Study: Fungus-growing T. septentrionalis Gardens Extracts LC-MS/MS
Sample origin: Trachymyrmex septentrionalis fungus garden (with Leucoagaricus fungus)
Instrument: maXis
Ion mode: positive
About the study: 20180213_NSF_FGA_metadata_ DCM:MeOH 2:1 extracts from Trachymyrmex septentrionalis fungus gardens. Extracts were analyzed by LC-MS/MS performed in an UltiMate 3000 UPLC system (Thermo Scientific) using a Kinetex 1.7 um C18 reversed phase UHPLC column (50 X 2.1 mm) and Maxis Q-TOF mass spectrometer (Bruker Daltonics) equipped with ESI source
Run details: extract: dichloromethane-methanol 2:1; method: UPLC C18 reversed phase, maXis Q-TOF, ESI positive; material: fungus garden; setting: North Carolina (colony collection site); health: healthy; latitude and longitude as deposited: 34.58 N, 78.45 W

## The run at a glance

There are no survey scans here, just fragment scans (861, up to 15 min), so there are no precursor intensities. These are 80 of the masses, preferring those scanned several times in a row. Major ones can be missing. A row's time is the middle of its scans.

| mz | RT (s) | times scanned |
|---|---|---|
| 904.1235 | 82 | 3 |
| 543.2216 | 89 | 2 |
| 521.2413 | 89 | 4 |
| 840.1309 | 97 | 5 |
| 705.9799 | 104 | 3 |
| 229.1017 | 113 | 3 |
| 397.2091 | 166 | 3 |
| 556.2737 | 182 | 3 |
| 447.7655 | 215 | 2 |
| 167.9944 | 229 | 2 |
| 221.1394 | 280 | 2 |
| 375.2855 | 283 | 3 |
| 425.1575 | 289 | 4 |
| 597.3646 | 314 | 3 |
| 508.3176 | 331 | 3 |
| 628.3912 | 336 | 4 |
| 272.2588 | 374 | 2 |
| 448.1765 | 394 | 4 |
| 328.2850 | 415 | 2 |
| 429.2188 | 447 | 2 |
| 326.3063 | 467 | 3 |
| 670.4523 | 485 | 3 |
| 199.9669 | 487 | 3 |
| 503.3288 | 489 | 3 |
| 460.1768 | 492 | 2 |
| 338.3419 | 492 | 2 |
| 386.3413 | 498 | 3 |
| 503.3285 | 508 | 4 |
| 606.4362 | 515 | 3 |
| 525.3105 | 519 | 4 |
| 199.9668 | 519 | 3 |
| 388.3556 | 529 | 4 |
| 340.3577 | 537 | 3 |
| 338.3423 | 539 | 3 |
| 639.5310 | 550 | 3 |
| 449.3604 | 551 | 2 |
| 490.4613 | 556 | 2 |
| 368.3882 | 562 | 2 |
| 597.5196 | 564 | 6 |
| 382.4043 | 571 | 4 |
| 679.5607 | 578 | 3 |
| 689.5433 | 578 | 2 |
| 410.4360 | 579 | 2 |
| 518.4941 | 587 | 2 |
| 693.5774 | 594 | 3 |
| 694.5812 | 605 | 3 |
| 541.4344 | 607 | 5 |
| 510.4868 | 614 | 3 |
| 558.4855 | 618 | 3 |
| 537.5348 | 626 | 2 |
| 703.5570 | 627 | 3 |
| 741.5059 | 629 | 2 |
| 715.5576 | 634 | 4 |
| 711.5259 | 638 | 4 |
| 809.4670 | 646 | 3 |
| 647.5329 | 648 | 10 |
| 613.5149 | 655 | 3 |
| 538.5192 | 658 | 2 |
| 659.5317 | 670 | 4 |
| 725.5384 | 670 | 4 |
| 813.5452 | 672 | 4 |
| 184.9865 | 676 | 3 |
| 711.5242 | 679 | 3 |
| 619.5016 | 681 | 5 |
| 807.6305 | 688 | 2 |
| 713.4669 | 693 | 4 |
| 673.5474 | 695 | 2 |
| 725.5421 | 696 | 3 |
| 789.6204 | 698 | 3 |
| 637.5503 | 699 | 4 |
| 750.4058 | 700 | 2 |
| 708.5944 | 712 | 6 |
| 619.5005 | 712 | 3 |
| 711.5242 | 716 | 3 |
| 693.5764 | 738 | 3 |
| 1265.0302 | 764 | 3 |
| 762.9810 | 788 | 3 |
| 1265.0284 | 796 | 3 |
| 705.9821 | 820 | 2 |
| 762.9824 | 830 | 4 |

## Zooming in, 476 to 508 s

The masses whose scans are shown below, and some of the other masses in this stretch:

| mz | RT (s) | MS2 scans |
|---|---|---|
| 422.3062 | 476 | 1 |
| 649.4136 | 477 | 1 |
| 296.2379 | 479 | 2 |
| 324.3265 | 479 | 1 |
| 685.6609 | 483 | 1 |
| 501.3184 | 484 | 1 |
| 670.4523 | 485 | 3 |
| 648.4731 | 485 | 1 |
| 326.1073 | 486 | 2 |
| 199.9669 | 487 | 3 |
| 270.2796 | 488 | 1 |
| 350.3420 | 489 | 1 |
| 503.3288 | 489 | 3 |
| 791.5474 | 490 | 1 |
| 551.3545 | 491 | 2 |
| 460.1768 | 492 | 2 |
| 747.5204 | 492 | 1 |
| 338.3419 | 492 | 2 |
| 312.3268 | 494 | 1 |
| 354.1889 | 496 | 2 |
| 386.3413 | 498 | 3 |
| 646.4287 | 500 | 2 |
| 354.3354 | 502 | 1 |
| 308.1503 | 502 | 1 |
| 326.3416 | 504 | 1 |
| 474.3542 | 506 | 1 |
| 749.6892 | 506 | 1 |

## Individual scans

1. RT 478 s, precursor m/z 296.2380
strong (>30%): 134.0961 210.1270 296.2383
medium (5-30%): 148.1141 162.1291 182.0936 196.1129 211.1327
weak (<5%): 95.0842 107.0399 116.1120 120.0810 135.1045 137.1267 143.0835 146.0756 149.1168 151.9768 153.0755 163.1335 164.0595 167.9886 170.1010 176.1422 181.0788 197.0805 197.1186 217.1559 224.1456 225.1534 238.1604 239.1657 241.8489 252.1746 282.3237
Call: Ion C21H30N+, likely [M+H]+ of C21H29N; structure open. (p = 0.90).
Peaks: 296.2383 C21H30N+ (precursor); 252.1746 C18H22N+; 238.1604 C17H20N+; 210.1270 C15H16N+; 196.1129 C14H14N+; 176.1422 C12H18N+; 162.1291 C11H16N+; 134.0961 C9H12N+; 120.0810 C8H10N+

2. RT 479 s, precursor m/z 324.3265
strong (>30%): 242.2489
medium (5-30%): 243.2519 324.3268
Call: Ion C21H42NO+, likely [M+H]+ of C21H41NO; structure open. (p = 0.99).
Chance of each structure for C21H41NO [M+H]+: CCCCCCCCCCCCCCC(=O)NC1CCCCC1 (in silico) (0.23); other (0.77)
Peaks: 324.3268 C21H42NO+ (precursor); 242.2489 C15H32NO+

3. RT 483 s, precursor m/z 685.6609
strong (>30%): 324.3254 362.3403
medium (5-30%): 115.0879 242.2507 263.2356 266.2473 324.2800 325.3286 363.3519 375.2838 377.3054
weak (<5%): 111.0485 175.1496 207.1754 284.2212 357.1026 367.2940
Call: Formula candidates: C45H85N2O2+, score 0.62. Under C45H85N2O2+: fragment formulas: 362.3403 C24H44NO+, 324.3254 C21H42NO+, 266.2473 C17H32NO+, 263.2356 C18H31O+, 207.1754 C14H23O+, 175.1496 C13H19+, 115.0879 C5H11N2O+.

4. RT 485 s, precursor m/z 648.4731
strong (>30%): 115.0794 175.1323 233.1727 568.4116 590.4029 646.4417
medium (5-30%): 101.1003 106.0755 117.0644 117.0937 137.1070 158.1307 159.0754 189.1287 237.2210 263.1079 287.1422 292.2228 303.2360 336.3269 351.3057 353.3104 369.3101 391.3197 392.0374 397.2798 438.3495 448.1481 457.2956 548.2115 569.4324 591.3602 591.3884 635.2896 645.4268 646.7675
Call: Low-mass fragments fit 137.1070 C8H13N2+.

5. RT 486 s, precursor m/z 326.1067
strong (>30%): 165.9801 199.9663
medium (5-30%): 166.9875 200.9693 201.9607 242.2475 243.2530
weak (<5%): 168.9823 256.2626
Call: Best ion formula, uncertain: C16H24NS3+. (p = 0.53).
Peaks: 199.9663 C7H6NS3+

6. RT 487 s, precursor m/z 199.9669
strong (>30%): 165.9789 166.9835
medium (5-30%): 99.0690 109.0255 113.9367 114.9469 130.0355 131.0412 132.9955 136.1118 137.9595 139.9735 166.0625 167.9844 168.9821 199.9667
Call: Best ion formula, uncertain: C7H6NS3+. A better scan would help confirm this. Some main peaks are unassigned, so the spectrum may be mixed.

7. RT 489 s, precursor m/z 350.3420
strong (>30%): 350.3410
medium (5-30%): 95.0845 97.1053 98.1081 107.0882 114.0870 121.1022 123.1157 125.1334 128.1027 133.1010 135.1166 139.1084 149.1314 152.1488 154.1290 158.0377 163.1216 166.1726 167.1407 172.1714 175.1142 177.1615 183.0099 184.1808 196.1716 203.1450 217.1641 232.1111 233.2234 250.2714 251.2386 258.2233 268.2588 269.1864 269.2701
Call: Low-mass fragments fit 135.1166 C10H15+, 133.1010 C10H13+, 125.1334 C9H17+, 121.1022 C9H13+.

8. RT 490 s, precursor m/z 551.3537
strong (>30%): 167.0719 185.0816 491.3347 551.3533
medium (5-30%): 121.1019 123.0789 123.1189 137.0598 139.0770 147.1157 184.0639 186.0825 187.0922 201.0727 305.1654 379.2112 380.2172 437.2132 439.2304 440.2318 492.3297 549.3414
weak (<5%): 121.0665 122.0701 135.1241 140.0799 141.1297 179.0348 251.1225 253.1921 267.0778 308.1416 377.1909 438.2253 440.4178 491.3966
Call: Ion C29H52NaO8+, likely [M+Na]+ of C29H52O8; structure open. (p = 0.81).
Peaks: 551.3533 C29H52NaO8+ (precursor); 491.3347 C27H48NaO6+; 439.2304 C21H36NaO8+; 437.2132 C21H34NaO8+; 379.2112 C19H32NaO6+; 377.1909 C19H30NaO6+; 201.0727 C7H14NaO5+; 185.0816 C9H13O4+; 179.0348 C9H7O4+; 137.0598 C8H9O2+; 123.0789 C6H12NaO+; 121.1019 C9H13+

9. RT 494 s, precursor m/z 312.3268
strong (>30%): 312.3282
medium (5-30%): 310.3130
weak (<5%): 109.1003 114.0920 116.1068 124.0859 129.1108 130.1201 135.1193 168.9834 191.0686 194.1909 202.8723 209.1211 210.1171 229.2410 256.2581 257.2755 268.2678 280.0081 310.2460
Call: Best ion formula, uncertain: C20H42NO+.

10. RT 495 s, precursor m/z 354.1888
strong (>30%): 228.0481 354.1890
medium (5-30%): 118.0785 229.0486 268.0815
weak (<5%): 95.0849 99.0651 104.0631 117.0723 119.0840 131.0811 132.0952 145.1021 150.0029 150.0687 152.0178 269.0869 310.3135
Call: Low-mass fragments fit 145.1021 C11H13+, 131.0811 C5H11N2O2+. Formula candidates: C22H28NOS+, score 0.46.

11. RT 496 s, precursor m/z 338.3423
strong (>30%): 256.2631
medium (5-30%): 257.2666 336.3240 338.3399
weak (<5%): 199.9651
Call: Ion C22H44NO+, likely [M+H]+ of C22H43NO; structure open. (p = 0.97). Class: Fatty Acyls.
Chance of each structure for C22H43NO [M+H]+: N-cyclohexylhexadecanamide, CCCCCCCCCCCCCCCC(=O)NC1CCCCC1 (0.62); other (0.38)
Peaks: 338.3399 C22H44NO+ (precursor); 256.2631 C16H34NO+

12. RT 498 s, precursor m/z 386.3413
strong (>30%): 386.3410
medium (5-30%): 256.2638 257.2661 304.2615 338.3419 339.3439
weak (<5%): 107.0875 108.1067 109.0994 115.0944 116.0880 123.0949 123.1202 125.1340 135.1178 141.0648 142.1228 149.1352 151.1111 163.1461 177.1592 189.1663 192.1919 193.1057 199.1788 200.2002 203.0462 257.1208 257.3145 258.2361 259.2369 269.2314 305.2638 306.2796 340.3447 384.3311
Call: Best ion formula, uncertain: C26H44NO+.

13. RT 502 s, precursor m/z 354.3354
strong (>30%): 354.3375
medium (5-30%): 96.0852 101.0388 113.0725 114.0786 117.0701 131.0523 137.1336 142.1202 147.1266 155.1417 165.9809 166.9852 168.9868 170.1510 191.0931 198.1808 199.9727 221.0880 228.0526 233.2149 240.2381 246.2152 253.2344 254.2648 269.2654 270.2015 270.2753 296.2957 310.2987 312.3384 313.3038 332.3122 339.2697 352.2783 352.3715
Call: Low-mass fragments fit 137.1336 C10H17+, 117.0701 C9H9+, 101.0388 C8H5+.

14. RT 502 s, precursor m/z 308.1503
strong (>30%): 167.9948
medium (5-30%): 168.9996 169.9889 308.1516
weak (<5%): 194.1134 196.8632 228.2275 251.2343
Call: Best ion formula, uncertain: C17H26NS2+. (p = 0.71). Class: Benzothiazoles. A better scan would help confirm this.
Chance of each structure for C17H25NS2 [M+H]+: 2-decylsulfanyl-1,3-benzothiazole, CCCCCCCCCCSc1nc2ccccc2s1 (0.32); other (0.68)
Peaks: 308.1516 C17H26NS2+ (precursor); 167.9948 C7H6NS2+

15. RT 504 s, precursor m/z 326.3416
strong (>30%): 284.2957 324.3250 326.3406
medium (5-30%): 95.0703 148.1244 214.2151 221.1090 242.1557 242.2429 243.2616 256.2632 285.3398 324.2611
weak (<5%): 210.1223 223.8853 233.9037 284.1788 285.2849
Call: Best ion formula, uncertain: C21H44NO+.

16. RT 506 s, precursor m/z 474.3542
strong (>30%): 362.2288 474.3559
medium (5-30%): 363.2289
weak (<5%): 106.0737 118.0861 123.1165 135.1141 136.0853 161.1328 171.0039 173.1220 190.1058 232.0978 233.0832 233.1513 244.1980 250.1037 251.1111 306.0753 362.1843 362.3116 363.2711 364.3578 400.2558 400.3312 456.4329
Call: Best ion formula, uncertain: C29H48NO4+. A better scan would help confirm this.

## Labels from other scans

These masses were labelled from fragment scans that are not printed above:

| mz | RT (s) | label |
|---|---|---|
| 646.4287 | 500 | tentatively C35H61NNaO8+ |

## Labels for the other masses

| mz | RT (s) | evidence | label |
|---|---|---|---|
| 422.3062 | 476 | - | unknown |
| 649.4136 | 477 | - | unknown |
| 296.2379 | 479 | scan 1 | probably C21H29N [M+H]+ |
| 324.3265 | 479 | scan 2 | probably C21H41NO [M+H]+ |
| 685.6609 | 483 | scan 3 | unknown |
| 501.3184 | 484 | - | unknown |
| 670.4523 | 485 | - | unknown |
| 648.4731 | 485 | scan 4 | unknown |
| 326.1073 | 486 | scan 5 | tentatively C16H24NS3+ |
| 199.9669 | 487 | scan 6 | tentatively C7H6NS3+ (the spectrum may be mixed) |
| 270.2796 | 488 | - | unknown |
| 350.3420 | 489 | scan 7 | unknown |
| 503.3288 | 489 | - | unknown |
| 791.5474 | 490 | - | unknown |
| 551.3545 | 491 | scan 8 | probably C29H52O8 [M+Na]+ |
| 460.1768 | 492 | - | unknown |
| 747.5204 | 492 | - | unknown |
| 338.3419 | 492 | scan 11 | probably C22H43NO [M+H]+ |
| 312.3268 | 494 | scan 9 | tentatively C20H42NO+ |
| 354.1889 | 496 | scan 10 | unknown |
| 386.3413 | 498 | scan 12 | tentatively C26H44NO+ |
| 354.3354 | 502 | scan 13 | unknown |
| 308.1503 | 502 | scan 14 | tentatively C17H26NS2+ |
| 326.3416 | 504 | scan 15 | tentatively C21H44NO+ |
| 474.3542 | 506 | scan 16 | tentatively C29H48NO4+ |
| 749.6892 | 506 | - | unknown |